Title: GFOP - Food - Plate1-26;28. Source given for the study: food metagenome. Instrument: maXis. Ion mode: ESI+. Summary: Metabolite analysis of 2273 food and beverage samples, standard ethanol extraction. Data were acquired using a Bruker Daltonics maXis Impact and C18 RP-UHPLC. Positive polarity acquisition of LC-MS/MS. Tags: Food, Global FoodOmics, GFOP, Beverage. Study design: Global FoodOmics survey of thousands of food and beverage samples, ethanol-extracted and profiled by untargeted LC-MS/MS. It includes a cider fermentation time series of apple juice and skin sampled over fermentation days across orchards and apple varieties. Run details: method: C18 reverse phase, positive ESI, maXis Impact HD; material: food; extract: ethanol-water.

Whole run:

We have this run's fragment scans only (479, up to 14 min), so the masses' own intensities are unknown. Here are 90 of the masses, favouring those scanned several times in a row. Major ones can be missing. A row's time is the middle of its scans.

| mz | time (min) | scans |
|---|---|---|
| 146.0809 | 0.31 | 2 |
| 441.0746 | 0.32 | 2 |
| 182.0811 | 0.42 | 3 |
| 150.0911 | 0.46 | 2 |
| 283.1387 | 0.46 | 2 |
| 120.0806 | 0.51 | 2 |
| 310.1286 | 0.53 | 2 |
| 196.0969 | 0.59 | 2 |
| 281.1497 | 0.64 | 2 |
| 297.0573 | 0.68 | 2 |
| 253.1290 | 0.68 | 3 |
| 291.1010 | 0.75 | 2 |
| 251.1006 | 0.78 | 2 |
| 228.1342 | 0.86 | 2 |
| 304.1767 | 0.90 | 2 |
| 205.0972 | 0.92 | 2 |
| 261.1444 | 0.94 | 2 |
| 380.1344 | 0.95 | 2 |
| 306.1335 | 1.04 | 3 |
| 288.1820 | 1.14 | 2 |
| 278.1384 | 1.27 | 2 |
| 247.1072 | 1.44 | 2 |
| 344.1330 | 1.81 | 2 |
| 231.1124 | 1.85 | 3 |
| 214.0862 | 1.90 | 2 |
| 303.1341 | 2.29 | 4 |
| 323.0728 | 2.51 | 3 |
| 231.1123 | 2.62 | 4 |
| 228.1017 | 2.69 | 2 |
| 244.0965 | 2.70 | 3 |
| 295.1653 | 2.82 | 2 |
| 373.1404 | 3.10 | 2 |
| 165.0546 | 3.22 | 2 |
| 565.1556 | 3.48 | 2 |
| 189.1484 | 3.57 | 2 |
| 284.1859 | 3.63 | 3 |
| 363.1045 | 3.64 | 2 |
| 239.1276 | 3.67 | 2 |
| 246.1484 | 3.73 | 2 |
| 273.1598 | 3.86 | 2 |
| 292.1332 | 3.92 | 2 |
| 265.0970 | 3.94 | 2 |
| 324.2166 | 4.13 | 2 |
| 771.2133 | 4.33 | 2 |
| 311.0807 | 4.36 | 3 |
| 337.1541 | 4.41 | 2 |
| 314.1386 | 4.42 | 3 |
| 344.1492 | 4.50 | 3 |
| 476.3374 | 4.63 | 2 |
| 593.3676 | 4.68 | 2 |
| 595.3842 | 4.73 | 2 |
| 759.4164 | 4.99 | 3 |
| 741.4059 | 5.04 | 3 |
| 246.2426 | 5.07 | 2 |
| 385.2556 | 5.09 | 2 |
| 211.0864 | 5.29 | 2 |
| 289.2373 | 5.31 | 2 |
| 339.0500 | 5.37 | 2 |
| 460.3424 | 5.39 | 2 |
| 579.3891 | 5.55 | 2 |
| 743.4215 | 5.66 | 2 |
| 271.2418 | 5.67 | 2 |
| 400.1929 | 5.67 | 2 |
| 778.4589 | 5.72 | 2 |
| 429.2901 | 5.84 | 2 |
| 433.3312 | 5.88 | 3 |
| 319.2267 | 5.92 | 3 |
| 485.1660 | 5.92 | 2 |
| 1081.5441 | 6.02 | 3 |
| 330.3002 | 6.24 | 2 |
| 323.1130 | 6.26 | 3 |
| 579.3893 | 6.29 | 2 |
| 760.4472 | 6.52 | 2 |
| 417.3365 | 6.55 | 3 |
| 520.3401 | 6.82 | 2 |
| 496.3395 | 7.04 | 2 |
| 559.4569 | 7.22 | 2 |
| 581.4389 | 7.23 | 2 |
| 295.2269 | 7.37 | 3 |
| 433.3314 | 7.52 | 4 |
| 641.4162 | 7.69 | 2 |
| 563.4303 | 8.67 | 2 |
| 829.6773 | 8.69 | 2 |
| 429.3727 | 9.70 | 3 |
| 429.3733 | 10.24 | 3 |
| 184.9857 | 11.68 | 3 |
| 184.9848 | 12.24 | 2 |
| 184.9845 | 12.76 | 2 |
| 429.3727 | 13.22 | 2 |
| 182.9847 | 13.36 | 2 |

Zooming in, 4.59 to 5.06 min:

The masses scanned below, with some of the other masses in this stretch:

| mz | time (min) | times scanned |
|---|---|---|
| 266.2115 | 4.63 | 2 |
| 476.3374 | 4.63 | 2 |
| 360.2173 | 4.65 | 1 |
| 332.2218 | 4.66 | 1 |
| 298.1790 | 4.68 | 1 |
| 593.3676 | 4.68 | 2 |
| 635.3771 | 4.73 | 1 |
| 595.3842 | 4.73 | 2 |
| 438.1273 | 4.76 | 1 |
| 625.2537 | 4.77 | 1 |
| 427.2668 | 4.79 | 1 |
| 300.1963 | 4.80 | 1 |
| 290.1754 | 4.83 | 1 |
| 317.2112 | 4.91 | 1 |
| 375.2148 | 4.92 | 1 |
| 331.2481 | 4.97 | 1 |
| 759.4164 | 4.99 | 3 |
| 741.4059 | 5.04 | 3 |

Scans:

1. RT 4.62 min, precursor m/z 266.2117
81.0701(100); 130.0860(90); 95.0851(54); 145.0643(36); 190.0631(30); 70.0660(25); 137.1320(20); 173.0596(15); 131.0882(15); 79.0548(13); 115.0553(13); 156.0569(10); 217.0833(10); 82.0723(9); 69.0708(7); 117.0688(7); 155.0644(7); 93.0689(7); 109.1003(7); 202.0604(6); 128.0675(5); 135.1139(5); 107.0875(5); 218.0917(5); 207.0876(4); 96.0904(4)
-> Ranked ion formulas (unconfirmed): C16H28NO2+, score 0.70. If C16H28NO2+: assigned product ions: 145.0643 C10H9O+, 137.1320 C10H17+, 130.0860 C6H12NO2+, 117.0688 C9H9+, 109.1003 C8H13+, 95.0851 C7H11+, 93.0689 C7H9+, 81.0701 C6H9+, 79.0548 C6H7+. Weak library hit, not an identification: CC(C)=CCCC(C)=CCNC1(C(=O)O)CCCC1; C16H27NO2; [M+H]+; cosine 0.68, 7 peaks.

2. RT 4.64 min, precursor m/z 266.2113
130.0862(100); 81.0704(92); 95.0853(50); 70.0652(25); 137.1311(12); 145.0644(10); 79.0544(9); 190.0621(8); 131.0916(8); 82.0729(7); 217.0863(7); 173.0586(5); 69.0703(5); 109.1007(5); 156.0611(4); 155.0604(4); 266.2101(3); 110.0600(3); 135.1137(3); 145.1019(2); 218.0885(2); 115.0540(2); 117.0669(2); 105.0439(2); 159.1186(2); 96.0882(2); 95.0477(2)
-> Likely formula C16H27NO2 ([M+H]+, ion C16H28NO2+). Confidence 0.89. Class: Carboxylic acids and derivatives.
Assigned peaks: 266.2101 C16H28NO2+ precursor; 145.0644 C10H9O+; 130.0862 C6H12NO2+ loss of C10H16; 109.1007 C8H13+ loss of C8H15NO2; 95.0853 C7H11+ loss of C9H17NO2; 81.0704 C6H9+ loss of C10H19NO2; 79.0544 C6H7+ loss of C10H21NO2; 70.0652 C4H8N+ loss of C12H20O2; 69.0703 C5H9+ loss of C11H19NO2
Structure candidates for C16H27NO2 [M+H]+, most likely first: CC(C)=CCCC(C)=CCOC(=O)CN1CCCC1 (in silico) (8%); CC(C)=CCCC(C)=CCN1CCCCC1C(=O)O (in silico) (3%); other (89%)

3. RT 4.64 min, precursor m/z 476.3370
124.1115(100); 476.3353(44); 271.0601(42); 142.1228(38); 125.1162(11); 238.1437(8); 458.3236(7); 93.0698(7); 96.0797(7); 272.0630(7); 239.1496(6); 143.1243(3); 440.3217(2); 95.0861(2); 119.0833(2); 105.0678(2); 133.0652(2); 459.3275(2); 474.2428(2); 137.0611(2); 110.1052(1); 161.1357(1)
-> Fragments with one fitting formula: 142.1228 C8H16NO+, 124.1115 C8H14N+, 93.0698 C7H9+.

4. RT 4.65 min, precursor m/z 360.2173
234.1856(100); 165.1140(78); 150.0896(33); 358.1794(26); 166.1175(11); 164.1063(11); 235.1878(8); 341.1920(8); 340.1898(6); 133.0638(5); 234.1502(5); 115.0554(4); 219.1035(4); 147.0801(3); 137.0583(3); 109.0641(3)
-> Best ion formula, uncertain: C21H30NO4+. Confidence 0.56.
Assigned peaks: 234.1856 C15H24NO+ loss of C6H6O3; 165.1140 C10H15NO+•; 164.1063 C10H14NO+ loss of C11H16O3; 133.0638 C9H9O+

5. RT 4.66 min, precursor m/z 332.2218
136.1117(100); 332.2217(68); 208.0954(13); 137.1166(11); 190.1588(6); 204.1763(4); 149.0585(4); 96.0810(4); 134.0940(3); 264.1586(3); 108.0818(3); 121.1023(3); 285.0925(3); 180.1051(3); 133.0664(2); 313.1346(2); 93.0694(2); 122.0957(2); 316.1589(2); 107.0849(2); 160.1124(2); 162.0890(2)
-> Best ion formula, uncertain: C20H30NO3+. Confidence 0.76.
Assigned peaks: 332.2217 C20H30NO3+ precursor; 208.0954 C11H14NO3+ loss of C9H16; 190.1588 C13H20N+ loss of C7H10O3; 136.1117 C9H14N+ loss of C11H16O3

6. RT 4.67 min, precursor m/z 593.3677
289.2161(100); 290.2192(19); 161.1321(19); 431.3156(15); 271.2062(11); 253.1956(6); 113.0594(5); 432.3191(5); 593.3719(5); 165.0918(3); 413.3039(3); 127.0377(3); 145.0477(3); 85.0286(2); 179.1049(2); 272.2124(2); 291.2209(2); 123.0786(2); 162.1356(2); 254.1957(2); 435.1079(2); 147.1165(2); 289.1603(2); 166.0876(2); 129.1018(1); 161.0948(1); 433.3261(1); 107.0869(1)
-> Ion formula C33H53O9+; adduct and structure open. Confidence 0.98. Class: Steroids and steroid derivatives.
Assigned peaks: 593.3719 C33H53O9+ precursor; 431.3156 C27H43O4+ loss of C6H10O5; 289.2161 C19H29O2+; 253.1956 C19H25+; 161.1321 C12H17+; 113.0594 C6H9O2+

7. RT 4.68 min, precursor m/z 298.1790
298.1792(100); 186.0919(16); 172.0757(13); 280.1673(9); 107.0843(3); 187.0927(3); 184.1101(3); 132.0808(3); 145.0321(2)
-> Mass differences fit H2O to 280.1673. Fragments with one fitting formula: 132.0808 C9H10N+.

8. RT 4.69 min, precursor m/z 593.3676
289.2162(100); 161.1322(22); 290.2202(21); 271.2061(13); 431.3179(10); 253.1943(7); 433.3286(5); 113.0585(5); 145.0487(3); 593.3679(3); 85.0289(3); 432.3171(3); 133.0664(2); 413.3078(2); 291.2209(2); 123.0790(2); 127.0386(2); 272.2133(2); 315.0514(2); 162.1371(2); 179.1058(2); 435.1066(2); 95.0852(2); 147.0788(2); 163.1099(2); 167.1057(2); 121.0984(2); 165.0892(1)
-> Ion formula C33H53O9+; adduct and structure open. Confidence 0.98. Class: Steroids and steroid derivatives.
Assigned peaks: 593.3679 C33H53O9+ precursor; 289.2162 C19H29O2+; 271.2061 C19H27O+; 253.1943 C19H25+; 161.1322 C12H17+; 113.0585 C6H9O2+

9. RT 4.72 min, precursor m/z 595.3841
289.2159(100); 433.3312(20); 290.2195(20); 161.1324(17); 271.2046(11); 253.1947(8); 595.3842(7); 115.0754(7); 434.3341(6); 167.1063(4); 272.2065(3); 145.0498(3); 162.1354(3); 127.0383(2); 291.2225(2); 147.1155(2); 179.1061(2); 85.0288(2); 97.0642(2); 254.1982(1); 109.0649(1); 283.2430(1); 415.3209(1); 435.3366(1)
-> Likely formula C33H54O9 ([M+H]+, ion C33H55O9+). Confidence 0.94. Class: Steroids and steroid derivatives.
Assigned peaks: 595.3842 C33H55O9+ precursor; 433.3312 C27H45O4+ loss of C6H10O5; 289.2159 C19H29O2+; 271.2046 C19H27O+; 253.1947 C19H25+; 161.1324 C12H17+; 115.0754 C6H11O2+

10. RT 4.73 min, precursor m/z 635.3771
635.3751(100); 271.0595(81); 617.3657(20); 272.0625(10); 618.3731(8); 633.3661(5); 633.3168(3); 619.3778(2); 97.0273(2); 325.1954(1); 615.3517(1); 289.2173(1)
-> Mass differences fit H2O to 617.3657. Ranked ion formulas (unconfirmed): C35H55O10+, score 0.66. Top candidate: [M+H]+ of C35H54O10. If C35H55O10+: assigned ions: 617.3657 C35H53O9+, 271.0595 C15H11O5+.

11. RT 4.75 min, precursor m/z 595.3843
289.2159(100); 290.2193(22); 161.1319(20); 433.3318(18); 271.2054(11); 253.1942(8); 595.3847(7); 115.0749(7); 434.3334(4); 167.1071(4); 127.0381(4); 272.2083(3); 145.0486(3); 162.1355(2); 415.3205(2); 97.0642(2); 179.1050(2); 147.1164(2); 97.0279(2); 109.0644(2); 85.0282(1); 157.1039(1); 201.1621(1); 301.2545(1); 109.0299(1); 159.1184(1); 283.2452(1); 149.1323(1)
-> Likely formula C33H54O9 ([M+H]+, ion C33H55O9+). Confidence 0.93. Class: Steroids and steroid derivatives.
Assigned peaks: 595.3847 C33H55O9+ precursor; 433.3318 C27H45O4+ loss of C6H10O5; 289.2159 C19H29O2+; 271.2054 C19H27O+; 253.1942 C19H25+; 167.1071 C10H15O2+; 161.1319 C12H17+; 115.0749 C6H11O2+

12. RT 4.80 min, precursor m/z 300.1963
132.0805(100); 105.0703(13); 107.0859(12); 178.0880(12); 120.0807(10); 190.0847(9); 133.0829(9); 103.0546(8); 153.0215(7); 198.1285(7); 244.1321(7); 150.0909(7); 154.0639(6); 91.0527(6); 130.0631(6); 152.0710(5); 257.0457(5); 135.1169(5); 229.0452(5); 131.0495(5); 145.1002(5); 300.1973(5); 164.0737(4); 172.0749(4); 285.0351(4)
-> Likely formula C19H25NO2 ([M+H]+, ion C19H26NO2+). Confidence 0.91. Class: Carboxylic acids and derivatives.
Assigned peaks: 300.1973 C19H26NO2+ precursor; 244.1321 C15H18NO2+ loss of C4H8; 172.0749 C11H10NO+ loss of C8H16O; 154.0639 C11H8N+ loss of C8H18O2; 152.0710 C8H10NO2+ loss of C11H16; 150.0909 C9H12NO+ loss of C10H14O; 145.1002 C11H13+ loss of C8H13NO2; 135.1169 C10H15+ loss of C9H11NO2; 132.0805 C9H10N+ loss of C10H16O2; 131.0495 C9H7O+ loss of C10H19NO; 120.0807 C8H10N+ loss of C11H16O2; 107.0859 C8H11+ loss of C11H15NO2; 105.0703 C8H9+ loss of C11H17NO2; 103.0546 C8H7+ loss of C11H19NO2
Structure candidates for C19H25NO2 [M+H]+, most likely first: CC1=C(CNC(Cc2ccccc2)C(=O)O)C(C)(C)CC=C1 (28%); other (72%)

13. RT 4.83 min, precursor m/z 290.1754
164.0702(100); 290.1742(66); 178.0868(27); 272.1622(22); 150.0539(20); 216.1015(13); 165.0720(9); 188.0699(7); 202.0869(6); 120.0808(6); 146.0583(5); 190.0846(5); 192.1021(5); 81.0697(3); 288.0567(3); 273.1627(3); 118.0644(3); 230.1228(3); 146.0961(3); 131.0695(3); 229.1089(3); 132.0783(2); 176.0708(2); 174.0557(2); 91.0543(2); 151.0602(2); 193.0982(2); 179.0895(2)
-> Ion formula C17H24NO3+; adduct and structure open. Confidence 0.98.
Assigned peaks: 290.1742 C17H24NO3+ precursor; 216.1015 C13H14NO2+ loss of C4H10O; 192.1021 C11H14NO2+ loss of C6H10O; 188.0699 C11H10NO2+ loss of C6H14O; 178.0868 C10H12NO2+ loss of C7H12O; 164.0702 C9H10NO2+ loss of C8H14O; 150.0539 C8H8NO2+ loss of C9H16O; 120.0808 C8H10N+ loss of C9H14O3

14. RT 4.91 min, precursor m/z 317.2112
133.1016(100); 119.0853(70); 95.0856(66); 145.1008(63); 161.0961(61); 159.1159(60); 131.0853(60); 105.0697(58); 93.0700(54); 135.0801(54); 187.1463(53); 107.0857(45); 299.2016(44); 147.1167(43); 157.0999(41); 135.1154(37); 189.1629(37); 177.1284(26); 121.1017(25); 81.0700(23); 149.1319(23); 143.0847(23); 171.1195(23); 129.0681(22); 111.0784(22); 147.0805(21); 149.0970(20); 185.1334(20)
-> Ion formula C20H29O3+; adduct and structure open. Confidence 1.00.
Assigned peaks: 189.1629 C14H21+ loss of C6H8O3; 161.0961 C11H13O+ loss of C9H16O2; 159.1159 C12H15+ loss of C8H14O3; 157.0999 C12H13+ loss of C8H16O3; 149.1319 C11H17+ loss of C9H12O3; 147.1167 C11H15+ loss of C9H14O3; 147.0805 C10H11O+ loss of C10H18O2; 145.1008 C11H13+ loss of C9H16O3; 143.0847 C11H11+ loss of C9H18O3; 135.0801 C9H11O+ loss of C11H18O2; 133.1016 C10H13+ loss of C10H16O3; 131.0853 C10H11+ loss of C10H18O3; 121.1017 C9H13+ loss of C11H16O3; 119.0853 C9H11+ loss of C11H18O3; 107.0857 C8H11+; 105.0697 C8H9+; 95.0856 C7H11+; 93.0700 C7H9+; 81.0700 C6H9+

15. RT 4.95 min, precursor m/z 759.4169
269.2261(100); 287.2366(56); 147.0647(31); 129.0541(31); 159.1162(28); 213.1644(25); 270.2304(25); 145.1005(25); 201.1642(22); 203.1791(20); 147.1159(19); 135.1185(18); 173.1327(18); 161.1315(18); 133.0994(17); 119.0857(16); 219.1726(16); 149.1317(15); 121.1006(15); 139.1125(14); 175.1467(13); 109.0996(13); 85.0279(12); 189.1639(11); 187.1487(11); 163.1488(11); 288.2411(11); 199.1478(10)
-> Likely formula C38H62O15 ([M+H]+, ion C38H63O15+). Confidence 0.82. Class: Prenol lipids.
Assigned peaks: 287.2366 C20H31O+; 269.2261 C20H29+; 213.1644 C16H21+; 203.1791 C15H23+; 201.1642 C15H21+; 199.1478 C15H19+; 189.1639 C14H21+; 187.1487 C14H19+; 173.1327 C13H17+; 163.1488 C12H19+; 161.1315 C12H17+; 159.1162 C12H15+; 149.1317 C11H17+; 147.1159 C11H15+; 147.0647 C6H11O4+; 145.1005 C11H13+; 129.0541 C6H9O3+; 121.1006 C9H13+; 119.0857 C9H11+; 85.0279 C4H5O2+

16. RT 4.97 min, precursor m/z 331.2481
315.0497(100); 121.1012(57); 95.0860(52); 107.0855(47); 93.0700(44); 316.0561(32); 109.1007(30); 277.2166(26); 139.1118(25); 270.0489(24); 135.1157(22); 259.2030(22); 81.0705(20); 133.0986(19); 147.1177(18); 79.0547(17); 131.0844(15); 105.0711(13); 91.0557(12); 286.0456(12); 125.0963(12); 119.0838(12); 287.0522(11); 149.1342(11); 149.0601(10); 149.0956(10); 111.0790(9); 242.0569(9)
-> Best ion formula, uncertain: C18H35O5+. Confidence 0.69.
Assigned peaks: 277.2166 C18H29O2+ loss of 3 H2O; 149.0956 C10H13O+; 149.0601 C9H9O2+; 139.1118 C9H15O+ loss of C9H20O4; 135.1157 C10H15+; 131.0844 C10H11+; 125.0963 C8H13O+; 121.1012 C9H13+; 109.1007 C8H13+; 107.0855 C8H11+; 95.0860 C7H11+; 93.0700 C7H9+; 81.0705 C6H9+; 79.0547 C6H7+

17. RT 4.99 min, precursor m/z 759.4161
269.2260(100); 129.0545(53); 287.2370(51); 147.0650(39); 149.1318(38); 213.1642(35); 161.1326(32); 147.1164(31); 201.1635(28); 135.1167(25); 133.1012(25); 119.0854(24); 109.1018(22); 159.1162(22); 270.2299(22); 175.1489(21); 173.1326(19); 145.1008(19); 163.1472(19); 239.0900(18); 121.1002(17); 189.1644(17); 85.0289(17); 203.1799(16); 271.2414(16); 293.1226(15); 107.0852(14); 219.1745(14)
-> Likely formula C38H62O15 ([M+H]+, ion C38H63O15+). Confidence 0.82. Class: Prenol lipids.
Assigned peaks: 293.1226 C12H21O8+; 287.2370 C20H31O+; 271.2414 C20H31+; 269.2260 C20H29+; 239.0900 C12H15O5+; 219.1745 C15H23O+; 213.1642 C16H21+; 203.1799 C15H23+; 201.1635 C15H21+; 189.1644 C14H21+; 173.1326 C13H17+; 163.1472 C12H19+; 161.1326 C12H17+; 159.1162 C12H15+; 149.1318 C11H17+; 147.1164 C11H15+; 147.0650 C6H11O4+; 145.1008 C11H13+; 135.1167 C10H15+; 133.1012 C10H13+; 129.0545 C6H9O3+; 121.1002 C9H13+; 119.0854 C9H11+; 109.1018 C8H13+; 107.0852 C8H11+; 85.0289 C4H5O2+

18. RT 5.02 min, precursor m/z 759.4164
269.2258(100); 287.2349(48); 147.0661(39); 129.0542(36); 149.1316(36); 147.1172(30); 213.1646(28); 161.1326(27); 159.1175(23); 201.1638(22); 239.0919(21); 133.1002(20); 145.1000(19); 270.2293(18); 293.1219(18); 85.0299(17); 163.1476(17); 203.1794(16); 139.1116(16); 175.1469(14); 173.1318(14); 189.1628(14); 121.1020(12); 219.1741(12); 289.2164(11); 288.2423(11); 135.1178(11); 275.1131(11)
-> Likely formula C38H62O15 ([M+H]+, ion C38H63O15+). Confidence 0.81.
Assigned peaks: 293.1219 C12H21O8+; 289.2164 C19H29O2+; 275.1131 C12H19O7+; 269.2258 C20H29+; 239.0919 C12H15O5+; 219.1741 C15H23O+; 203.1794 C15H23+; 201.1638 C15H21+; 189.1628 C14H21+; 175.1469 C13H19+; 173.1318 C13H17+; 163.1476 C12H19+; 161.1326 C12H17+; 159.1175 C12H15+; 149.1316 C11H17+; 147.1172 C11H15+; 145.1000 C11H13+; 139.1116 C9H15O+; 133.1002 C10H13+; 129.0542 C6H9O3+

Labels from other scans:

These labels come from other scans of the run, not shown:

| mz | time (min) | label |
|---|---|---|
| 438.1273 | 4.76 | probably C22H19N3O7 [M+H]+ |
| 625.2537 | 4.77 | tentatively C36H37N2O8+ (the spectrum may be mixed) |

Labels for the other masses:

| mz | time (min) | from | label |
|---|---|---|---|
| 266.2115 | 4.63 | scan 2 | probably C16H27NO2 [M+H]+ |
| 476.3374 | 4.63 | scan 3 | no label |
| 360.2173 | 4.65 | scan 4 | tentatively C21H30NO4+ |
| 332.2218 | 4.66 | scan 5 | tentatively C20H30NO3+ |
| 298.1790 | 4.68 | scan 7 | no label |
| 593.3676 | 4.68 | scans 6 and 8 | C33H53O9+ |
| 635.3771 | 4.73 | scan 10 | no label |
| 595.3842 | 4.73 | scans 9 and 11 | probably C33H54O9 [M+H]+ |
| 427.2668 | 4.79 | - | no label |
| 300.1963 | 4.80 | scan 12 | probably C19H25NO2 [M+H]+ |
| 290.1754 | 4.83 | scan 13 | C17H24NO3+ |
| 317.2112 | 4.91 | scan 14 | C20H29O3+ |
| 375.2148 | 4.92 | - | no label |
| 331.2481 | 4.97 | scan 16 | tentatively C18H35O5+ |
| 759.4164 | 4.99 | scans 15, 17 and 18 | probably C38H62O15 [M+H]+ |
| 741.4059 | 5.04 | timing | probably [M+H-H2O]+ of the molecule that gives 759.4164 (C38H62O15) |

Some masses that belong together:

- At 4.99 min, 2 masses probably come from one molecule, C38H62O15: 759.4164 [M+H]+ and 741.4059 [M+H-H2O]+.